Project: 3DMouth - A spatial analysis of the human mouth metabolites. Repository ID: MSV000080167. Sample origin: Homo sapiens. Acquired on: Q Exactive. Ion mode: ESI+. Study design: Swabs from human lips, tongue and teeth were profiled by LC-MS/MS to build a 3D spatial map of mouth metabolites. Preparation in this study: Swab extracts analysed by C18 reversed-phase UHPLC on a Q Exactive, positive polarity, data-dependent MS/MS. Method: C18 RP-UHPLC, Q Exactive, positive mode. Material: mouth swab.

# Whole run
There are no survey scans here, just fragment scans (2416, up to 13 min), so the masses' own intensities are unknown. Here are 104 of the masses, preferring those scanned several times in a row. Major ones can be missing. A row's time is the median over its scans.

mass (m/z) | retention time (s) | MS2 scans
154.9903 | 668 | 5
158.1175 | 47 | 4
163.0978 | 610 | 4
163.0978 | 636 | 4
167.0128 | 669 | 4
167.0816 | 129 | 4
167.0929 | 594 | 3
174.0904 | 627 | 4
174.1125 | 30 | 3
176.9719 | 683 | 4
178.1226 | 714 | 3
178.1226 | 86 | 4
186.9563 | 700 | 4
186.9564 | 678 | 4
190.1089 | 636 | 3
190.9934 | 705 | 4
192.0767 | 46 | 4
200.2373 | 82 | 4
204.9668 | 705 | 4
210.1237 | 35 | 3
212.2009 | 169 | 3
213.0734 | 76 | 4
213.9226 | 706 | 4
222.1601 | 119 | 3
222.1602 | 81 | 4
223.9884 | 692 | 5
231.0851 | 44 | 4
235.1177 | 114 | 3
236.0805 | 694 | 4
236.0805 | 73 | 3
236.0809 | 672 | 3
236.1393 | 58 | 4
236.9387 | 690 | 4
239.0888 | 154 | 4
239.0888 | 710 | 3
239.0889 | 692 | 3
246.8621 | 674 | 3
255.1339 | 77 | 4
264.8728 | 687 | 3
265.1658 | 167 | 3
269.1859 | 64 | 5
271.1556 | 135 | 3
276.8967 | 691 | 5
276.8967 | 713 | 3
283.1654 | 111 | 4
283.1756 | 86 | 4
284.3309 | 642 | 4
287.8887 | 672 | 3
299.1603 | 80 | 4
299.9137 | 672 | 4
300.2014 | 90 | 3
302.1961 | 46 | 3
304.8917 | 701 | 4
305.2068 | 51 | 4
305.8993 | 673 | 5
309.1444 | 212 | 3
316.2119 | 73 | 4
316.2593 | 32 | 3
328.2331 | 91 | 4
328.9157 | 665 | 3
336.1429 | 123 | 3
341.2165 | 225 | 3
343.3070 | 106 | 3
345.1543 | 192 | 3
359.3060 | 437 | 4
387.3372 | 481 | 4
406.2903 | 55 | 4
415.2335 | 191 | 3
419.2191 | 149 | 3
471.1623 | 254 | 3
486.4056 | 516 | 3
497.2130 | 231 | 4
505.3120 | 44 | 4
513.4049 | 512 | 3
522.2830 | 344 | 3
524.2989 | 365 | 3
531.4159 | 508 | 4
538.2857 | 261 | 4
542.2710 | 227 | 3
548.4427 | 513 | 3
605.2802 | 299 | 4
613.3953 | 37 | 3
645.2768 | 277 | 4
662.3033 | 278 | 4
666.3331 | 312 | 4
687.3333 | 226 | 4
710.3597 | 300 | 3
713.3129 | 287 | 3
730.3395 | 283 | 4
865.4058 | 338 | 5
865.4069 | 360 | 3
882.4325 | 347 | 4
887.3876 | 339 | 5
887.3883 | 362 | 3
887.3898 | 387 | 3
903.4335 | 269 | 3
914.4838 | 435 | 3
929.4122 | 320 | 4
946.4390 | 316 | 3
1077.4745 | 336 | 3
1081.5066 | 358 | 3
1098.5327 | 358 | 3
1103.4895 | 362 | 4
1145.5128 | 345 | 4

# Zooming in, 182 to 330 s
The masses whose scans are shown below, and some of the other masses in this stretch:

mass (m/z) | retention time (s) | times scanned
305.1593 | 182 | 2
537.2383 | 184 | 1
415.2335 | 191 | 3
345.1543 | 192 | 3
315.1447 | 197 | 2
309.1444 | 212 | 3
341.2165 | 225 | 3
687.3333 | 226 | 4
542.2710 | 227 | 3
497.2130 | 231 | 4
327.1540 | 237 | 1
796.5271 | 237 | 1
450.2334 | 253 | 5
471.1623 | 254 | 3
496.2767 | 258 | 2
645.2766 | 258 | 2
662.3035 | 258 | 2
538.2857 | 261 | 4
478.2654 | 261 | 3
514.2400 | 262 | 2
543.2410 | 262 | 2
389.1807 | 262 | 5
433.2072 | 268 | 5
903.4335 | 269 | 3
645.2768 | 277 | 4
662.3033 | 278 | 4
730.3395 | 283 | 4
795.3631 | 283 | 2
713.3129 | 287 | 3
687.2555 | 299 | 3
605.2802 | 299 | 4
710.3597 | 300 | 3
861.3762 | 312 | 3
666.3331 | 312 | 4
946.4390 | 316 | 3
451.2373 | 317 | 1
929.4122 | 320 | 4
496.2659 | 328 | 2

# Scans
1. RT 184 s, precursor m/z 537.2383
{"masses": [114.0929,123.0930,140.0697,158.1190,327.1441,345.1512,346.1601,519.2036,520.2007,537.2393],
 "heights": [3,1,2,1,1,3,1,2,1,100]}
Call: Low-mass fragments fit 123.0930 C7H11N2+. Formula candidates: C28H34ClN6O3+, score 0.09.

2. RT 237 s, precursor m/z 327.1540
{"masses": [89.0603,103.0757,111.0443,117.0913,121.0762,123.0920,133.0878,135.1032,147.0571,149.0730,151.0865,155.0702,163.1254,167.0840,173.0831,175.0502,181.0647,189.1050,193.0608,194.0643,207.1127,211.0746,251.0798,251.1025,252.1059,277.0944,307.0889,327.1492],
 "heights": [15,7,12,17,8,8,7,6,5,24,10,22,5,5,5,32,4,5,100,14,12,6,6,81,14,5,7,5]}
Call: [M+H]+ of C15H22N2O6; probably COCCOC(=O)Nc1ccc(C)c(NC(=O)OCCOC)c1 or a near isomer. (p = 0.76).
Peak assignments:
- 251.1025: C12H15N2O4+
- 211.0746: C14H11O2+
- 207.1127: C11H15N2O2+
- 193.0608: C9H9N2O3+
- 181.0647: C13H9O+
- 175.0502: C9H7N2O2+
- 151.0865: C8H11N2O+
- 149.0730: C8H9N2O+
- 147.0571: C8H7N2O+
- 135.1032: C6H15O3+
- 133.0878: C6H13O3+
- 123.0920: C7H11N2+
- 121.0762: C7H9N2+
- 117.0913: C6H13O2+
- 111.0443: C6H7O2+
- 103.0757: C5H11O2+
- 89.0603: C4H9O2+

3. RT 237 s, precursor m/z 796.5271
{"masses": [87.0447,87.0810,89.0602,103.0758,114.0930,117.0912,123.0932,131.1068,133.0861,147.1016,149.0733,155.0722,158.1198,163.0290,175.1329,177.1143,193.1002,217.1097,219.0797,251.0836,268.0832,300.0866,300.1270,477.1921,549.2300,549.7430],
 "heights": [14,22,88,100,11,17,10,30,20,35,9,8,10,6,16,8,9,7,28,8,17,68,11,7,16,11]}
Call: Low-mass fragments fit 158.1198 C8H16NO2+, 123.0932 C7H11N2+, 89.0602 C4H9O2+, 87.0447 C4H7O2+.

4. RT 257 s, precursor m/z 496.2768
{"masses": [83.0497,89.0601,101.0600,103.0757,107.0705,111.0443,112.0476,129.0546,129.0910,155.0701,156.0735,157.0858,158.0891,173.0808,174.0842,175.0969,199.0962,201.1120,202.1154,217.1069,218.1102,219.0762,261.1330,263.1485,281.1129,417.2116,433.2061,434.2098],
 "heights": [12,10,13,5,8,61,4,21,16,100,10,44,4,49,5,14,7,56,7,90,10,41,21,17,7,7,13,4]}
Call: Ion formula probably C22H42NO11+. (p = 0.55).
Peak assignments:
- 433.2061: C20H33O10+
- 417.2116: C20H33O9+
- 263.1485: C12H23O6+
- 261.1330: C12H21O6+
- 217.1069: C10H17O5+
- 201.1120: C10H17O4+
- 199.0962: C10H15O4+
- 175.0969: C8H15O4+
- 157.0858: C8H13O3+
- 129.0910: C7H13O2+
- 129.0546: C6H9O3+
- 111.0443: C6H7O2+
- 107.0705: C4H11O3+
- 103.0757: C5H11O2+
- 101.0600: C5H9O2+
- 89.0601: C4H9O2+
- 83.0497: C5H7O+

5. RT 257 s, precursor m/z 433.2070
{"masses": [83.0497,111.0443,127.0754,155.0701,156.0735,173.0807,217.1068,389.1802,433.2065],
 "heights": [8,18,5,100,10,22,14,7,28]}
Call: [M+H]+ of C20H32O10; best candidate, uncertain: 1,4,7,14,17,20-hexaoxacyclohexacosane-8,13,21,26-tetrone, O=C1CCCCC(=O)OCCOCCOC(=O)CCCCC(=O)OCCOCCO1. (p = 0.67). Likely class: Carboxylic acids and derivatives.
Peak assignments:
- 433.2065: C20H33O10+ (precursor)
- 389.1802: C18H29O9+
- 217.1068: C10H17O5+
- 127.0754: C7H11O2+
- 111.0443: C6H7O2+
- 83.0497: C5H7O+
Possible structures for C20H32O10 [M+H]+ (probability):
- 1,4,7,14,17,20-hexaoxacyclohexacosane-8,13,21,26-tetrone, O=C1CCCCC(=O)OCCOCCOC(=O)CCCCC(=O)OCCOCCO1 0.67
- none of these 0.33

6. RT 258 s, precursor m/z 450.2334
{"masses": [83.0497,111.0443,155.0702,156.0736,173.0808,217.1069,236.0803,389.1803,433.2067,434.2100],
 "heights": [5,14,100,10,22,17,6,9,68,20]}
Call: [M+NH4]+ of C20H32O10, probably 1,4,7,14,17,20-hexaoxacyclohexacosane-8,13,21,26-tetrone, O=C1CCCCC(=O)OCCOCCOC(=O)CCCCC(=O)OCCOCCO1. (p = 0.74). Likely class: Carboxylic acids and derivatives.
Peak assignments:
- 433.2067: C20H33O10+
- 389.1803: C18H29O9+
- 217.1069: C10H17O5+
- 111.0443: C6H7O2+
- 83.0497: C5H7O+
Possible structures for C20H32O10 [M+NH4]+ (probability):
- 1,4,7,14,17,20-hexaoxacyclohexacosane-8,13,21,26-tetrone, O=C1CCCCC(=O)OCCOCCOC(=O)CCCCC(=O)OCCOCCO1 0.74
- none of these 0.26

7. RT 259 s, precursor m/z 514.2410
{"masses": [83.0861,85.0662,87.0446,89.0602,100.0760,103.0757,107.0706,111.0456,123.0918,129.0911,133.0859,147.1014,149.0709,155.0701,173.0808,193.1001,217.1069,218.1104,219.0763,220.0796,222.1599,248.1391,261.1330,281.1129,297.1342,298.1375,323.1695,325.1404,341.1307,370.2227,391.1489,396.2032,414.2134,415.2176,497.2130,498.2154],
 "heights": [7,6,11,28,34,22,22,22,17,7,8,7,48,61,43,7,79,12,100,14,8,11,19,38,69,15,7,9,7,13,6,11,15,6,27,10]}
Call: Ion formula probably C23H36N3O10+. This spectrum alone may not be enough to confirm it. (p = 0.58).
Peak assignments:
- 497.2130: C23H33N2O10+
- 325.1404: C15H21N2O6+
- 323.1695: C14H27O8+
- 297.1342: C15H21O6+
- 281.1129: C13H17N2O5+
- 261.1330: C12H21O6+
- 248.1391: C13H18N3O2+
- 222.1599: C12H20N3O+
- 219.0763: C11H11N2O3+
- 217.1069: C10H17O5+
- 193.1001: C15H13+
- 149.0709: C8H9N2O+
- 147.1014: C7H15O3+
- 133.0859: C6H13O3+
- 129.0911: C7H13O2+
- 123.0918: C7H11N2+
- 111.0456: C6H7O2+
- 107.0706: C4H11O3+
- 103.0757: C5H11O2+
- 100.0760: C5H10NO+
- 89.0602: C4H9O2+
- 87.0446: C4H7O2+
- 85.0662: C5H9O+
- 83.0861: C6H11+

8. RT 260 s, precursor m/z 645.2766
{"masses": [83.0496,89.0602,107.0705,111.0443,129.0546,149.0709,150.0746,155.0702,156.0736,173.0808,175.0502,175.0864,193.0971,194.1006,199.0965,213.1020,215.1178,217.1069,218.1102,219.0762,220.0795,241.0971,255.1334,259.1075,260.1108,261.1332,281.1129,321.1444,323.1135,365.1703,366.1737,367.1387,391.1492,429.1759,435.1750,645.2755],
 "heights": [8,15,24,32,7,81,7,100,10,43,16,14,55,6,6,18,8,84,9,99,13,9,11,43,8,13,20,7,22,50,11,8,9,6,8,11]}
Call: Ion formula probably C28H46NaO15+. This ion alone may not settle the call. (p = 0.61).
Peak assignments:
- 645.2755: C28H46NaO15+ (precursor)
- 435.1750: C15H31O14+
- 391.1492: C13H27O13+
- 129.0546: C6H9O3+
- 111.0443: C6H7O2+
- 107.0705: C4H11O3+
- 89.0602: C4H9O2+
- 83.0496: C5H7O+

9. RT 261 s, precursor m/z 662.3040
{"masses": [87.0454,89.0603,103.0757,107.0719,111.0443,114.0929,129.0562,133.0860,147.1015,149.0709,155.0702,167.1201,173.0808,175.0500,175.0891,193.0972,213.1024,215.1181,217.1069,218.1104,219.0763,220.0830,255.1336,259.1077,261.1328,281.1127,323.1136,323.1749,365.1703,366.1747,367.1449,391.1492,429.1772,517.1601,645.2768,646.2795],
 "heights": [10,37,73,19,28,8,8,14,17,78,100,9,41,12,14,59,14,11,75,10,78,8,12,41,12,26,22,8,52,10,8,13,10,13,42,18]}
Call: Ion formula probably C31H44N5O11+. (p = 0.63).
Peak assignments:
- 645.2768: C31H41N4O11+
- 517.1601: C23H25N4O10+
- 259.1077: C14H15N2O3+
- 255.1336: C12H19N2O4+
- 219.0763: C11H11N2O3+
- 215.1181: C13H15N2O+
- 213.1024: C13H13N2O+
- 193.0972: C10H13N2O2+
- 175.0891: C10H11N2O+
- 175.0500: C9H7N2O2+
- 167.1201: C9H15N2O+
- 149.0709: C8H9N2O+
- 147.1015: C7H15O3+
- 133.0860: C6H13O3+
- 129.0562: C6H9O3+
- 114.0929: C6H12NO+
- 111.0443: C6H7O2+
- 107.0719: C4H11O3+
- 103.0757: C5H11O2+
- 89.0603: C4H9O2+
- 87.0454: C4H7O2+

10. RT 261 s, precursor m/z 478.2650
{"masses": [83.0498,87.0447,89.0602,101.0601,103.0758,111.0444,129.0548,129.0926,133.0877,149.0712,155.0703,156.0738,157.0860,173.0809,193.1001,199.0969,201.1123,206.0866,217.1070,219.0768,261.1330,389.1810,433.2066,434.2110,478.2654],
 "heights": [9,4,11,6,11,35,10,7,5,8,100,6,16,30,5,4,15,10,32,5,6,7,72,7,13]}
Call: C22H40NO10+; most likely C22H36O10 as [M+NH4]+. No structure assigned. This scan alone may not settle the call. (p = 0.73).
Peak assignments:
- 478.2654: C22H40NO10+ (precursor)
- 433.2066: C20H33O10+
- 389.1810: C18H29O9+
- 261.1330: C12H21O6+
- 217.1070: C10H17O5+
- 201.1123: C10H17O4+
- 199.0969: C10H15O4+
- 193.1001: C15H13+
- 157.0860: C8H13O3+
- 133.0877: C6H13O3+
- 129.0926: C7H13O2+
- 129.0548: C6H9O3+
- 111.0444: C6H7O2+
- 103.0758: C5H11O2+
- 101.0601: C5H9O2+
- 89.0602: C4H9O2+
- 87.0447: C4H7O2+
- 83.0498: C5H7O+

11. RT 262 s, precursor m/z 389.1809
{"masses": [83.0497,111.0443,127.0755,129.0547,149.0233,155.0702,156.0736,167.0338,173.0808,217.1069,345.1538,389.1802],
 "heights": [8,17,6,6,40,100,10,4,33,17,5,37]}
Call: Tentatively 1,4,7,14,17-pentaoxacyclotricosane-8,13,18,23-tetrone, O=C1CCCCC(=O)OCCOC(=O)CCCCC(=O)OCCOCCO1 or a related isomer (C18H28O9, [M+H]+). (p = 0.52).
Peak assignments:
- 389.1802: C18H29O9+ (precursor)
- 345.1538: C16H25O8+
- 217.1069: C10H17O5+
- 167.0338: C8H7O4+
- 149.0233: C8H5O3+
- 129.0547: C6H9O3+
- 127.0755: C7H11O2+
- 111.0443: C6H7O2+
- 83.0497: C5H7O+
Possible structures for C18H28O9 [M+H]+ (probability):
- 1,4,7,14,17-pentaoxacyclotricosane-8,13,18,23-tetrone, O=C1CCCCC(=O)OCCOC(=O)CCCCC(=O)OCCOCCO1 0.38
- none of these 0.62

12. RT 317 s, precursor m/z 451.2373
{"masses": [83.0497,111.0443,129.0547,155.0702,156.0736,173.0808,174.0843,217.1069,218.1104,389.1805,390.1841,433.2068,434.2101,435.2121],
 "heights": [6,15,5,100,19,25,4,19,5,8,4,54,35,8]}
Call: C20H36NO10+; most likely C20H32O10 as [M+NH4]+. No structure assigned. (p = 0.90) Likely class: Carboxylic acids and derivatives. The selected precursor is its M+1 isotope peak.

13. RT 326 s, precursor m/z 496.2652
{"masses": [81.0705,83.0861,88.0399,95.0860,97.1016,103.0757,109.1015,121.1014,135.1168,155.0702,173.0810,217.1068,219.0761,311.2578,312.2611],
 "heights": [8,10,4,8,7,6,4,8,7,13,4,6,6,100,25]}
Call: Ion formula C22H43NO9P+; adduct and structure open. (p = 1.00). Likely class: Glycerophospholipids.
Peak assignments:
- 311.2578: C19H35O3+
- 217.1068: C10H17O5+
- 135.1168: C10H15+
- 121.1014: C9H13+
- 109.1015: C8H13+
- 103.0757: C5H11O2+
- 97.1016: C7H13+
- 95.0860: C7H11+
- 88.0399: C3H6NO2+
- 83.0861: C6H11+
- 81.0705: C6H9+

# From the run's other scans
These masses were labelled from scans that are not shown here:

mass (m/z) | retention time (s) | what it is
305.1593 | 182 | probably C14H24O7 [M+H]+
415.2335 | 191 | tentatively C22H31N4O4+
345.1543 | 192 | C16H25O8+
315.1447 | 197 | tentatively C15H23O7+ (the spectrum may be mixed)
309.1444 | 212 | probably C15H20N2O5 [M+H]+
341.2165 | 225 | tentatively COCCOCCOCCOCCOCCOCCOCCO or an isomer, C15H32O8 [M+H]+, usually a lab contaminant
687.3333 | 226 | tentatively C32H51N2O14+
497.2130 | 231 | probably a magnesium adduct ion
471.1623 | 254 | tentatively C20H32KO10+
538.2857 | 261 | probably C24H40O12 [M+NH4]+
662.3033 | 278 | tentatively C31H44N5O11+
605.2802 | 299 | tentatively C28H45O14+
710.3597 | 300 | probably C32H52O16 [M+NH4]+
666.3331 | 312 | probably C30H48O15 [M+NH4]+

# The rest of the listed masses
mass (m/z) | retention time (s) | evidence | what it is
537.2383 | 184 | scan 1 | unknown
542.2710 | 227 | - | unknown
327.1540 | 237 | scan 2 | likely COCCOC(=O)Nc1ccc(C)c(NC(=O)OCCOC)c1 or an isomer, C15H22N2O6 [M+H]+
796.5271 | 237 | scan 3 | unknown
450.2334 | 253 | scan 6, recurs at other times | likely 1,4,7,14,17,20-hexaoxacyclohexacosane-8,13,21,26-tetrone, C20H32O10 [M+NH4]+, usually a lab contaminant (perhaps background, or a peak's tail)
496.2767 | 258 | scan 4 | tentatively C22H42NO11+
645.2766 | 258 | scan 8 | tentatively C28H46NaO15+
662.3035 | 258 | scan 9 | tentatively C31H44N5O11+
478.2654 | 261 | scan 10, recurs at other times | probably C22H36O10 [M+NH4]+ (perhaps background, or a peak's tail)
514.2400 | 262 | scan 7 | tentatively C23H36N3O10+
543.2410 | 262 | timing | probably [M+Na]+ of the molecule that gives 538.2857 (C24H40O12)
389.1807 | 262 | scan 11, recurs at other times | tentatively 1,4,7,14,17-pentaoxacyclotricosane-8,13,18,23-tetrone or an isomer, C18H28O9 [M+H]+, usually a lab contaminant (perhaps background, or a peak's tail)
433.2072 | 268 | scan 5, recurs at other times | tentatively 1,4,7,14,17,20-hexaoxacyclohexacosane-8,13,21,26-tetrone, C20H32O10 [M+H]+, usually a lab contaminant (perhaps background, or a peak's tail)
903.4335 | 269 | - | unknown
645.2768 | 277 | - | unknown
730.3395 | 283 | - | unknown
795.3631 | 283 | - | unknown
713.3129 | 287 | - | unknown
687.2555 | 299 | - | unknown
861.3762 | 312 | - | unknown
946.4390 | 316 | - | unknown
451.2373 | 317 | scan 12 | perhaps an isotope peak of C20H36NO10+
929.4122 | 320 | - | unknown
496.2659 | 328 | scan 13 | C22H43NO9P+

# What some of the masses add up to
- At 261 s, 2 masses probably come from one molecule, C24H40O12: 538.2857 [M+NH4]+ and 543.2410 [M+Na]+.